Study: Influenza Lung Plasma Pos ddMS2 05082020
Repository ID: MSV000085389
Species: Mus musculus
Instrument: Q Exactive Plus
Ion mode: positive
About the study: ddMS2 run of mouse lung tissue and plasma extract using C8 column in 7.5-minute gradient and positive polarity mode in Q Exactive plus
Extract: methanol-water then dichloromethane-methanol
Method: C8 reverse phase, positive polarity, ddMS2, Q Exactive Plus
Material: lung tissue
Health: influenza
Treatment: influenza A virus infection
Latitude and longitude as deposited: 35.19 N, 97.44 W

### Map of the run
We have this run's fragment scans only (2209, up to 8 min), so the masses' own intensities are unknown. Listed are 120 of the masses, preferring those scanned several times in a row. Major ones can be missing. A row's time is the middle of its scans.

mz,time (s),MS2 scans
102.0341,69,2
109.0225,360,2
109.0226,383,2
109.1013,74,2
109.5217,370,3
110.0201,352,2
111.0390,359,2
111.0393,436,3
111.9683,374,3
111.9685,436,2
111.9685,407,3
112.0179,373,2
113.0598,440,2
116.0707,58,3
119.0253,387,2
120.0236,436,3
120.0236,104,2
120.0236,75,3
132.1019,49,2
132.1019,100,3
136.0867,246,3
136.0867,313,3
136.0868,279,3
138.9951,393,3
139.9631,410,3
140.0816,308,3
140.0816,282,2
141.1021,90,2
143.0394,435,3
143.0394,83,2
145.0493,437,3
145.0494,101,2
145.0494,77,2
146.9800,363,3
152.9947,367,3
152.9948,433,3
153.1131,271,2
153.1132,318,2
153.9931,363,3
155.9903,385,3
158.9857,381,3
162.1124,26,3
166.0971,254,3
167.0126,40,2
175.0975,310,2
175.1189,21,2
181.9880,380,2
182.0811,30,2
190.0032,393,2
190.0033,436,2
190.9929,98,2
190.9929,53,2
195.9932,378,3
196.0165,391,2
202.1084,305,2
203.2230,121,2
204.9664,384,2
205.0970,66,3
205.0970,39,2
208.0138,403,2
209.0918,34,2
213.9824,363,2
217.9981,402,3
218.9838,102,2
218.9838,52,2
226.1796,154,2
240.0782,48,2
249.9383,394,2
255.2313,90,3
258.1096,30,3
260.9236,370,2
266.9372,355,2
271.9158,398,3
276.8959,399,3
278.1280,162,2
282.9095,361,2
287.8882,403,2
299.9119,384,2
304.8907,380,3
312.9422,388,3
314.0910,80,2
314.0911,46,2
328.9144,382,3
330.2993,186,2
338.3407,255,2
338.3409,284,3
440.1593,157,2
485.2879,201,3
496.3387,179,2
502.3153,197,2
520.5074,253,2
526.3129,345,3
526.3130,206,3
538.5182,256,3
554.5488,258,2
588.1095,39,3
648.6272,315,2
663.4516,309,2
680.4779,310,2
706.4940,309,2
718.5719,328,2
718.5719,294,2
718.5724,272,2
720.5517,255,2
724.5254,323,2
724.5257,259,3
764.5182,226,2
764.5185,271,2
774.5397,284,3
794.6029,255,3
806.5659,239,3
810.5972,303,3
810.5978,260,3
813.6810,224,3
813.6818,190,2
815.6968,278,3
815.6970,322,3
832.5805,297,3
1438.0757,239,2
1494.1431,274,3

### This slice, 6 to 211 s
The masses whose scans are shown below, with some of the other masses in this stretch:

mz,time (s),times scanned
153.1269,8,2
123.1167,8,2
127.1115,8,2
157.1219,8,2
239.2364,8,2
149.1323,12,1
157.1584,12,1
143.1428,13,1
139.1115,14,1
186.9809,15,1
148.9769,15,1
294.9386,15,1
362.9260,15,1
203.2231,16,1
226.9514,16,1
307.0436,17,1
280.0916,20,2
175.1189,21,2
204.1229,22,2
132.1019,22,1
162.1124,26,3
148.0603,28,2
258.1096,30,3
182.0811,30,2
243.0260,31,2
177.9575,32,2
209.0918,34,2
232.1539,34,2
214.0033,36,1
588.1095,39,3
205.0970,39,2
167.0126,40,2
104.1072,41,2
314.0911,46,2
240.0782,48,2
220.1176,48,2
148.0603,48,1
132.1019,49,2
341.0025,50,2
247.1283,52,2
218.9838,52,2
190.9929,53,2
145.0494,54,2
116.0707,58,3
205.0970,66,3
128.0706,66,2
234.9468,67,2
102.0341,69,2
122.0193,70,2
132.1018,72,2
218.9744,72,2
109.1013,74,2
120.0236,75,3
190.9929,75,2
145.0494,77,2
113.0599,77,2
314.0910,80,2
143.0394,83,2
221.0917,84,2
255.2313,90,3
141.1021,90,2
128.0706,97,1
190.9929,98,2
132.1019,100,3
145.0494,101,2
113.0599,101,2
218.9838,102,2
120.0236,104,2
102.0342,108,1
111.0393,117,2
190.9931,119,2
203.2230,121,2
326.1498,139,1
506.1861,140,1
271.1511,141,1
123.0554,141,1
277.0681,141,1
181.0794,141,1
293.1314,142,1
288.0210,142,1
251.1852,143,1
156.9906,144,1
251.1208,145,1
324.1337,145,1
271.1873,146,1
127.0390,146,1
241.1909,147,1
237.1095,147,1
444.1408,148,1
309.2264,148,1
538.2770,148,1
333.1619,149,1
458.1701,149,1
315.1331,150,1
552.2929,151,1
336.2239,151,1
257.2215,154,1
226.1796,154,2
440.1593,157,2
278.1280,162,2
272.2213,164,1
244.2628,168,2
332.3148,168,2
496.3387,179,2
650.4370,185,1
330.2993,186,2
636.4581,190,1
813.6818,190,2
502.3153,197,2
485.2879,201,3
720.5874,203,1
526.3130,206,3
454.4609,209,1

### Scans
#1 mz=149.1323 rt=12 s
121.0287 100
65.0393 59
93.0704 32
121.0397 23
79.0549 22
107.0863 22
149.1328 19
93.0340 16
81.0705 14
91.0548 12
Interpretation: Ion formula C11H17+; adduct and structure open.
Peak formulas, by exact mass:
- 149.1328: C11H17+ precursor
- 107.0863: C8H11+ (loss of C3H6)
- 93.0704: C7H9+ (loss of C4H8)
- 91.0548: C7H7+ (loss of C4H10)
- 81.0705: C6H9+ (loss of C5H8)
- 79.0549: C6H7+ (loss of C5H10)
- 65.0393: C5H5+ (loss of C6H12)

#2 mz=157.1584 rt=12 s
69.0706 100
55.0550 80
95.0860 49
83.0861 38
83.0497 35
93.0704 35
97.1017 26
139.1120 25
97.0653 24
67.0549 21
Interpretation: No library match. No formula scored well. Fragments with one fitting formula: 97.1017 C7H13+, 83.0861 C6H11+, 69.0706 C5H9+, 55.0550 C4H7+.

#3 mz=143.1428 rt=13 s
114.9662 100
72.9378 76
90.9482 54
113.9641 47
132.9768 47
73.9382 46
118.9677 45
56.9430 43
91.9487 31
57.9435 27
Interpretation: Reads as inorganic or metal-containing ion.

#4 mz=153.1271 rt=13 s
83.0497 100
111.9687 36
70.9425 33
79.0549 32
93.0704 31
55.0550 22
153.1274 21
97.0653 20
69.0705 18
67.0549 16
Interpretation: [M+H]+ of C10H16O; a weak lead is 2,4-Decadienal, CCCCCC=CC=CC=O or something close to it.
Peak formulas, by exact mass:
- 153.1274: C10H17O+ precursor
- 97.0653: C6H9O+ (loss of C4H8)
- 93.0704: C7H9+ (loss of C3H8O)
- 83.0497: C5H7O+ (loss of C5H10)
- 79.0549: C6H7+ (loss of C4H10O)
- 69.0705: C5H9+ (loss of C5H8O)
- 67.0549: C5H7+ (loss of C5H10O)
- 55.0550: C4H7+ (loss of C6H10O)

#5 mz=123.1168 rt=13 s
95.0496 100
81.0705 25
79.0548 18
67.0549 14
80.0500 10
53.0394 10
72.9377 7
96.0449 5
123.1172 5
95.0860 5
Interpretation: Ion formula C9H15+; adduct and structure open.

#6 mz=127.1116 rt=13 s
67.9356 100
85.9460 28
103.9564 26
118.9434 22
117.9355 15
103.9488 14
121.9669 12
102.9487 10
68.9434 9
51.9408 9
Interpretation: Ion formula probably C8H15O+. Some main peaks are unassigned, so the spectrum may be mixed.

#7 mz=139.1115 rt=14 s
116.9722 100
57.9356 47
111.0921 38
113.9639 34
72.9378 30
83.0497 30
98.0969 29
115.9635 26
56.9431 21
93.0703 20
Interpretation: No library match. No formula scored well. Precursor loses C2H6O to 93.0703, C4H8 to 83.0497. Fragments with one fitting formula: 111.0921 C6H11N2+, 98.0969 C6H12N+, 93.0703 C7H9+, 83.0497 C5H7O+.

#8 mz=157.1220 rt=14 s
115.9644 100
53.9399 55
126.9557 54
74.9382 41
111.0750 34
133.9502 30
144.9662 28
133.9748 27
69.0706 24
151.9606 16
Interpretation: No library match. No formula scored well. Fragments with one fitting formula: 69.0706 C5H9+.

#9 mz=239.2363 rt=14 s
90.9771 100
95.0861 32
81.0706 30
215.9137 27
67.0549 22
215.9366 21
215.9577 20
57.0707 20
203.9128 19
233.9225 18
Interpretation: Ion formula C16H31O+; adduct and structure open. Some main peaks are unassigned, so the spectrum may be mixed.

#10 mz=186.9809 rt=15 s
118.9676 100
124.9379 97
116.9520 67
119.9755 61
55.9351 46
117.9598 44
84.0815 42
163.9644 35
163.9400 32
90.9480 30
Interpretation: Reads as inorganic or metal-containing ion.

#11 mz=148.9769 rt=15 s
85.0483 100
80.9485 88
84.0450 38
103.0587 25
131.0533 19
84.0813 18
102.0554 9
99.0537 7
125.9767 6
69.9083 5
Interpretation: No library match. No formula scored well.

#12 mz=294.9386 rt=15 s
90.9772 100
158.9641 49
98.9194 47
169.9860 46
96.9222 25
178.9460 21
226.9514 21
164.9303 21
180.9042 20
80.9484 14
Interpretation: Reads as salt cluster ion.

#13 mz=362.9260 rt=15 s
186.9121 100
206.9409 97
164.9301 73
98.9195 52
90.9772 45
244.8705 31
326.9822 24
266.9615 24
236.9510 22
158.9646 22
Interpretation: Reads as salt cluster ion.

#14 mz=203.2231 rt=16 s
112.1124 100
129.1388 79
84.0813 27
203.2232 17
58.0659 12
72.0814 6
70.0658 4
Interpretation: Ion formula C10H27N4+; adduct and structure open. Likely class: Organonitrogen compounds.
Peak formulas, by exact mass:
- 203.2232: C10H27N4+ precursor
- 129.1388: C7H17N2+ (loss of C3H10N2)
- 84.0813: C5H10N+
- 72.0814: C4H10N+
- 70.0658: C4H8N+
- 58.0659: C3H8N+

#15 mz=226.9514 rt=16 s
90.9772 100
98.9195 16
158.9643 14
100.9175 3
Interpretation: Reads as salt cluster ion.

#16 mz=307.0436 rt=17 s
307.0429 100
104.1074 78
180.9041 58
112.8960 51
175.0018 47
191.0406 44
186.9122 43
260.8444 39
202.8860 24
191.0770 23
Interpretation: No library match. No formula scored well. Precursor loses C5H8O4 to 175.0018. Fragments with one fitting formula: 104.1074 C5H14NO+. Often a marker: 104.1074 (choline); isomers are possible.

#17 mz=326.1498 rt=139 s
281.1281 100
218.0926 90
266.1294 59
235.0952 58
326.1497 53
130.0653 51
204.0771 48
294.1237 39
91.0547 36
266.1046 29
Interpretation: Ion formula probably C18H20N3O3+. A better scan would help confirm this.
Peak formulas, by exact mass:
- 326.1497: C18H20N3O3+ precursor
- 294.1237: C17H16N3O2+ (loss of CH4O)
- 266.1294: C16H16N3O+ (loss of C2H4O2)
- 235.0952: C11H13N3O3+•
- 218.0926: C11H12N3O2+
- 204.0771: C10H10N3O2+
- 130.0653: C9H8N+
- 91.0547: C7H7+

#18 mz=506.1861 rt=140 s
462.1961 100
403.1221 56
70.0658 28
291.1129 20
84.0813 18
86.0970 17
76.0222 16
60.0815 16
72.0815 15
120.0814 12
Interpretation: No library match. No formula scored well. Fragments with one fitting formula: 120.0814 C8H10N+, 86.0970 C5H12N+, 84.0813 C5H10N+, 72.0815 C4H10N+, 70.0658 C4H8N+, 60.0815 C3H10N+. Often a marker: 86.0970 (leucine or isoleucine immonium), 84.0813 (lysine or pipecolate immonium), 70.0658 (proline immonium); isomers are possible.

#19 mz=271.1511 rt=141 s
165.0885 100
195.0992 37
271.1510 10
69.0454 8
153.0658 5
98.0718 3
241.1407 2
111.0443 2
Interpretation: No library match. Formula candidates: C10H19N6O3+ 0.15. Fragments with one fitting formula: 69.0454 C3H5N2+.

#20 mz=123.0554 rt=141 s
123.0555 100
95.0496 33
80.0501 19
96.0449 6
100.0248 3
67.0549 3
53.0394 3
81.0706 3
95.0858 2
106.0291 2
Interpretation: Ion formula C6H7N2O+; adduct and structure open.

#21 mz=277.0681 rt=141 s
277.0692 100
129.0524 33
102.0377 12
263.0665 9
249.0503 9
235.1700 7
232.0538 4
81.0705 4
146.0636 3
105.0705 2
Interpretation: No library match. No formula scored well. Fragments with one fitting formula: 105.0705 C8H9+, 81.0705 C6H9+.

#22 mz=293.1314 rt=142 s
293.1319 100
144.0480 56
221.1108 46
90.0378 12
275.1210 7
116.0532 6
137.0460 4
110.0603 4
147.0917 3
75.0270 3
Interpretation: Ion formula probably C15H21N2O2S+.
Peak formulas, by exact mass:
- 293.1319: C15H21N2O2S+ precursor
- 221.1108: C12H17N2S+ (loss of C3H4O2)
- 147.0917: C9H11N2+
- 144.0480: C6H10NOS+
- 116.0532: C5H10NS+
- 110.0603: C6H8NO+
- 90.0378: C3H8NS+
- 75.0270: C3H7S+

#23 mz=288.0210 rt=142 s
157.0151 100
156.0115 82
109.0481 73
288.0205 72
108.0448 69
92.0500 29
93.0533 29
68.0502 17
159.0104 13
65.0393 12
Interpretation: Ion formula C10H11ClN3O3S+; adduct and structure open.
Peak formulas, by exact mass:
- 288.0205: C10H11ClN3O3S+ precursor
- 159.0104: C4H5N3O2S+•
- 156.0115: C6H6NO2S+
- 108.0448: C6H6NO+
- 92.0500: C6H6N+
- 68.0502: C4H6N+
- 65.0393: C5H5+

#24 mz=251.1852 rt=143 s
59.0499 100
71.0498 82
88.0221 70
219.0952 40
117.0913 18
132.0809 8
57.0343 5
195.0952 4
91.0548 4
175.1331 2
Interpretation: Ion C12H27O5+, likely [M+H]+ of C12H26O5; structure open. Likely class: Organooxygen compounds.
Possible structures for C12H26O5 [M+H]+ (probability):
- Tetrapropylene glycol, CC(O)COC(C)COC(C)COC(C)CO: 32%
- CC(O)COC(C)COCC(C)OCC(C)O: 6%
- CC(O)COCC(C)OC(C)COCC(C)O: 5%
- 3-[3-[3-(3-hydroxypropoxy)propoxy]propoxy]propan-1-ol, OCCCOCCCOCCCOCCCO: 4%
- 1-[2-[2-(2-hydroxypropoxy)propoxy]propoxy]propan-2-ol, CC(O)COCC(C)OCC(C)OCC(C)O: 3%
- not listed: 50%
Peak formulas, by exact mass:
- 117.0913: C6H13O2+
- 71.0498: C4H7O+
- 59.0499: C3H7O+
- 57.0343: C3H5O+

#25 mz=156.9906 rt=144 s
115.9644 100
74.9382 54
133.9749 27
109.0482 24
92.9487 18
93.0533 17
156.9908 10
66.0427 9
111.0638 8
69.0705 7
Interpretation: Reads as inorganic or metal-containing ion.

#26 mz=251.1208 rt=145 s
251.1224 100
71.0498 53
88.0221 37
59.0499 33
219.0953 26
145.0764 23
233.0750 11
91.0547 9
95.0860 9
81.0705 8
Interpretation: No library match. Formula candidates: C13H19N2OS+ 0.58. The first would be C13H18N2OS as [M+H]+. Under C13H19N2OS+: fragments: 219.0953 C12H15N2S+, 145.0764 C9H9N2+, 95.0860 C7H11+, 91.0547 C7H7+, 88.0221 C3H6NS+, 81.0705 C6H9+, 71.0498 C4H7O+, 59.0499 C3H7O+. Precursor loses CH4O to 219.0953.

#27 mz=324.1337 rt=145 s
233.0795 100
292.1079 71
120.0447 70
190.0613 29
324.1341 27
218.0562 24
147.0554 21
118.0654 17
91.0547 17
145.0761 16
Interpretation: Ion formula C18H18N3O3+; adduct and structure open. A better scan would help confirm this.
Peak formulas, by exact mass:
- 324.1341: C18H18N3O3+ precursor
- 292.1079: C17H14N3O2+ (loss of CH4O)
- 233.0795: C11H11N3O3+•
- 218.0562: C10H8N3O3+
- 190.0613: C9H8N3O2+
- 147.0554: C8H7N2O+
- 145.0761: C9H9N2+
- 120.0447: C7H6NO+
- 118.0654: C8H8N+
- 91.0547: C7H7+

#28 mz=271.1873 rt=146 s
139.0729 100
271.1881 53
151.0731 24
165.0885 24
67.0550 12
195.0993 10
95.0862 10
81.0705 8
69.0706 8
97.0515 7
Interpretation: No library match. No formula scored well. Fragments with one fitting formula: 69.0706 C5H9+, 67.0550 C5H7+.

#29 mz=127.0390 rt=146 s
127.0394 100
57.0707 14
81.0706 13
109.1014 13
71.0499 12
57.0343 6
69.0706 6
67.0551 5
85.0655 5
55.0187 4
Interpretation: Ion formula C6H7O3+; adduct and structure open.

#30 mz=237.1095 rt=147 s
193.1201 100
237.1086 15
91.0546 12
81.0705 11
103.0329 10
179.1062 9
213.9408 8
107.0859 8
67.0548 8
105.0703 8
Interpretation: Ion formula probably C11H18NaO4+.
Peak formulas, by exact mass:
- 237.1086: C11H18NaO4+ precursor
- 193.1201: C10H18NaO2+ (loss of CO2)
- 107.0859: C8H11+
- 105.0703: C8H9+
- 91.0546: C7H7+
- 81.0705: C6H9+
- 67.0548: C5H7+

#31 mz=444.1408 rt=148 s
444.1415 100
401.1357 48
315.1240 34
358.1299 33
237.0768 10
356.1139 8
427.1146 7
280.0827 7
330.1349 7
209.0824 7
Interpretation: Reads as metal adduct ion.

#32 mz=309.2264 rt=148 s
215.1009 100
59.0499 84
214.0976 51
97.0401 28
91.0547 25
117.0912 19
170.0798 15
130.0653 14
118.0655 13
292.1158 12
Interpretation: Ion formula probably C15H33O6+.

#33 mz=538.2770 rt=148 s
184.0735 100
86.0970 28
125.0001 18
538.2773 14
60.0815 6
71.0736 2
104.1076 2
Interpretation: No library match. Formula candidates: C24H45NO10P+ 0.42; C29H41NNaO7+ 0.11. Fragments with one fitting formula: 86.0970 C5H12N+, 60.0815 C3H10N+.

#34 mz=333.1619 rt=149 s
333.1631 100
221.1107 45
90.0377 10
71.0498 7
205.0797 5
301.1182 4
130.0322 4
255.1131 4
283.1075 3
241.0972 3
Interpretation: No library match. Formula candidates: C18H25N2O2S+ 0.85. The first would be C18H24N2O2S as [M+H]+. Under C18H25N2O2S+: fragment formulas: 255.1131 C15H15N2O2+, 241.0972 C14H13N2O2+, 221.1107 C12H17N2S+, 205.0797 C11H13N2S+, 130.0322 C5H8NOS+, 90.0377 C3H8NS+, 71.0498 C4H7O+.

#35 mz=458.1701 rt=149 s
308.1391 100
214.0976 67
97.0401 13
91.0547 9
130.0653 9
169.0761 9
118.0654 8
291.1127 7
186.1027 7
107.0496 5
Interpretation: Ion formula probably C26H24N3O5+.

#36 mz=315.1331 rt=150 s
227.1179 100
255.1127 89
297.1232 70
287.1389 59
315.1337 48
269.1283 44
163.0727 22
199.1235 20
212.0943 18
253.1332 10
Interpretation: [M+H]+ of C17H18N2O4; a weak lead is C=CC1=C(C)C(=O)NC1=Cc1[nH]c(C=O)c(CCC(=O)O)c1C or something close to it. Likely class: Tetrapyrroles and derivatives.
Possible structures for C17H18N2O4 [M+H]+ (probability):
- C=CC1=C(C)C(=O)NC1=Cc1[nH]c(C=O)c(CCC(=O)O)c1C: 41%
- C=CC1=C(C)C(=Cc2[nH]c(C=O)c(CCC(=O)O)c2C)NC1=O: 23%
- not listed: 36%
Peak formulas, by exact mass:
- 315.1337: C17H19N2O4+ precursor
- 297.1232: C17H17N2O3+ (loss of H2O)
- 287.1389: C16H19N2O3+ (loss of CO)
- 269.1283: C16H17N2O2+ (loss of CH2O2)
- 255.1127: C15H15N2O2+ (loss of C2H4O2)
- 227.1179: C14H15N2O+ (loss of C3H4O3)
- 212.0943: C13H12N2O+•
- 199.1235: C13H15N2+
- 163.0727: C5H11N2O4+

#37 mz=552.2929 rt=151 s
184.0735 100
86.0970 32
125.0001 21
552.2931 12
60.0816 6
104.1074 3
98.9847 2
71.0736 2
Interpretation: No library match. Formula candidates: C25H47NO10P+ 0.22. Fragments with one fitting formula: 86.0970 C5H12N+, 60.0816 C3H10N+.

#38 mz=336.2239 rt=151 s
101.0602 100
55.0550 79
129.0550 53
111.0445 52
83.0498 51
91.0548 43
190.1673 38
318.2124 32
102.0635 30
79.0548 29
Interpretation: Ion formula C20H31O4+; adduct and structure open. The selected precursor is its M+1 isotope peak.

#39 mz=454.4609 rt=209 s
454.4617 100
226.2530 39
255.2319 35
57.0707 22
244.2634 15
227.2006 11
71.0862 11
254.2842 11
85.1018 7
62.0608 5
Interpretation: Ion C29H60NO2+, likely [M+H]+ of C29H59NO2; structure open. Likely class: Fatty Acyls.
Peak formulas, by exact mass:
- 454.4617: C29H60NO2+ precursor
- 255.2319: C16H31O2+
- 254.2842: C17H36N+
- 244.2634: C15H34NO+
- 227.2006: C14H27O2+
- 226.2530: C15H32N+
- 85.1018: C6H13+
- 71.0862: C5H11+
- 62.0608: C2H8NO+
- 57.0707: C4H9+

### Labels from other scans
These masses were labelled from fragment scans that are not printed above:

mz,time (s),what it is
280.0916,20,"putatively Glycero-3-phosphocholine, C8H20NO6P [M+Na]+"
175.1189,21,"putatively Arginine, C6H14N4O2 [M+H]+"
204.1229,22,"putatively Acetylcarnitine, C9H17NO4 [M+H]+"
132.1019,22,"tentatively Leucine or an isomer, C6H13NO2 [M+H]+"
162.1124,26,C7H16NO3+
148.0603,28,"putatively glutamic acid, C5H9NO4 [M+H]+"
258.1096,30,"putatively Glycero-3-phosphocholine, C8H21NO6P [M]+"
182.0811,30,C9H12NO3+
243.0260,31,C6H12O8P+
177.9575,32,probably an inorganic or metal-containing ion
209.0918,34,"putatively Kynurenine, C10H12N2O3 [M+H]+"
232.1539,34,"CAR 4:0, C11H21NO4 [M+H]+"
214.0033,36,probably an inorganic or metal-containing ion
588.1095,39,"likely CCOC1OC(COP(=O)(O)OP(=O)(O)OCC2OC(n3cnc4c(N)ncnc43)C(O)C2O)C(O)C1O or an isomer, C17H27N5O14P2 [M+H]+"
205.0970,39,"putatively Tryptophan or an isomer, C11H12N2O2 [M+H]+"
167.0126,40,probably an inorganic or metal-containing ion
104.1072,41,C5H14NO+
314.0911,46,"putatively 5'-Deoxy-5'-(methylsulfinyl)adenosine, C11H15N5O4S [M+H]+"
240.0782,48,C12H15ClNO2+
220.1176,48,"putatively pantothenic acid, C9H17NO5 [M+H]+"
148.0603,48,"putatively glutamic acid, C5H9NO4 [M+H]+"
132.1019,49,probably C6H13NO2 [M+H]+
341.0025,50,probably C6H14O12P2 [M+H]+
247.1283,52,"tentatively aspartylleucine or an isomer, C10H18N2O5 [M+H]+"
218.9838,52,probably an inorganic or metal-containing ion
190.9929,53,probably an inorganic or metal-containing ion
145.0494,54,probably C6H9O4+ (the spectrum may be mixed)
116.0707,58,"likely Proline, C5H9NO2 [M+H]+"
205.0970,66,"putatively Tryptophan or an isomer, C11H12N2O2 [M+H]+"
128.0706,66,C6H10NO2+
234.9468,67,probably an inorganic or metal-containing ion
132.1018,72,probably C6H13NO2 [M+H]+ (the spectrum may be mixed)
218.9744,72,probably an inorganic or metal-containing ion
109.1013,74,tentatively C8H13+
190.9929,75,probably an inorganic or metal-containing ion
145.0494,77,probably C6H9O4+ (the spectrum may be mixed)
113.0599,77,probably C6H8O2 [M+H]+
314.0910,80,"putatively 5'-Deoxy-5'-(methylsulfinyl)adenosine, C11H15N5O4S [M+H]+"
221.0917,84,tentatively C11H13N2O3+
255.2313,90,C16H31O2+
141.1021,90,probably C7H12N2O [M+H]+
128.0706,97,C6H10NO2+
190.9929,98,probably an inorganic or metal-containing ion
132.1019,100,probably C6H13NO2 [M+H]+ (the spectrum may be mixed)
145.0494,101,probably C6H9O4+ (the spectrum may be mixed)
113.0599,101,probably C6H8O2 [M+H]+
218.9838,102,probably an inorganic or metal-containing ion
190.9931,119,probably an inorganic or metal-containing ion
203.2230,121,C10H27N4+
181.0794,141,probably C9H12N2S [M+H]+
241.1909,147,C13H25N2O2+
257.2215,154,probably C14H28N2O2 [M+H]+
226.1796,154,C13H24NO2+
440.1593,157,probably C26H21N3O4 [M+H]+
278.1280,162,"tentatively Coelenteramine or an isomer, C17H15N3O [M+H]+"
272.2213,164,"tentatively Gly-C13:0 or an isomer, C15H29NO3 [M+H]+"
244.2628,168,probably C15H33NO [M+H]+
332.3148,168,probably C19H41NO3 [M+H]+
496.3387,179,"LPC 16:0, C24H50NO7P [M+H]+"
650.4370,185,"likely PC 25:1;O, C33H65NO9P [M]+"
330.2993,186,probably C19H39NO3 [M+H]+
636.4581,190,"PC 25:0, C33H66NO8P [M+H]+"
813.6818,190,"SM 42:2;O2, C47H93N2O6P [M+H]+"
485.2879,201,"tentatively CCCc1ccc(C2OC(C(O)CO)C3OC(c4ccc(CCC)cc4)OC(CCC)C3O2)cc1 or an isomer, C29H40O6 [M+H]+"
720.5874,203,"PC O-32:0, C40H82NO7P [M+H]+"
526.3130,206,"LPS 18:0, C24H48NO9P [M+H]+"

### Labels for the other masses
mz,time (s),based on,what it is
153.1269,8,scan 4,"tentatively 2,4-Decadienal or an isomer, C10H16O [M+H]+"
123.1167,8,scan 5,probably C9H15+
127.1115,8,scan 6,tentatively C8H15O+ (the spectrum may be mixed)
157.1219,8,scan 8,not assigned
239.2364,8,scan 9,probably C16H31O+ (the spectrum may be mixed)
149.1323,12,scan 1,C11H17+
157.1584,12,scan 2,not assigned
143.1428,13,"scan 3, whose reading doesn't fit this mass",not assigned
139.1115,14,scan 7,not assigned
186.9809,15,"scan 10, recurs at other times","probably an inorganic or metal-containing ion (perhaps background, or a peak's tail)"
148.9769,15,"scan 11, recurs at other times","not assigned (perhaps background, or a peak's tail)"
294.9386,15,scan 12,probably a salt cluster ion
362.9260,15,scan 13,probably a salt cluster ion
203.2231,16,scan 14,C10H27N4+
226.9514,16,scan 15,probably a salt cluster ion
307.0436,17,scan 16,not assigned
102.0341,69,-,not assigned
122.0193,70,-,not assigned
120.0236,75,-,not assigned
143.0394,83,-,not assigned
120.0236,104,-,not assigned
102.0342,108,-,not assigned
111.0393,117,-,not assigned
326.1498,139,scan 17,tentatively C18H20N3O3+
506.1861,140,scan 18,not assigned
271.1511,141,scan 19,not assigned
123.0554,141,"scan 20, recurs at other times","probably C6H7N2O+ (perhaps background, or a peak's tail)"
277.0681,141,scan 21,not assigned
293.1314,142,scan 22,tentatively C15H21N2O2S+
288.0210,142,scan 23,C10H11ClN3O3S+
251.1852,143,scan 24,probably C12H26O5 [M+H]+
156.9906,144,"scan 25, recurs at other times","probably an inorganic or metal-containing ion (perhaps background, or a peak's tail)"
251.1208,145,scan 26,not assigned
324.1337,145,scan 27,probably C18H18N3O3+
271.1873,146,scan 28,not assigned
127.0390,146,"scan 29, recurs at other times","probably C6H7O3+ (perhaps background, or a peak's tail)"
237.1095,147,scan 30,tentatively C11H18NaO4+
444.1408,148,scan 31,probably a metal adduct ion
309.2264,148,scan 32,tentatively C15H33O6+
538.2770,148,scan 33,not assigned
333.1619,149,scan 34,not assigned
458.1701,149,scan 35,tentatively C26H24N3O5+
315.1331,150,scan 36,"tentatively C=CC1=C(C)C(=O)NC1=Cc1[nH]c(C=O)c(CCC(=O)O)c1C or an isomer, C17H18N2O4 [M+H]+"
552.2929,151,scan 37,not assigned
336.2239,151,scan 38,perhaps an isotope peak of C20H31O4+
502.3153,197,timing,probably [M+NH4]+ of the molecule that gives 485.2879 (C29H40O6)
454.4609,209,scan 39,probably C29H59NO2 [M+H]+

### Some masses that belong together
- At 201 s, 2 masses probably come from one molecule, tentatively CCCc1ccc(C2OC(C(O)CO)C3OC(c4ccc(CCC)cc4)OC(CCC)C3O2)cc1 or an isomer (C29H40O6): 485.2879 [M+H]+ and 502.3153 [M+NH4]+.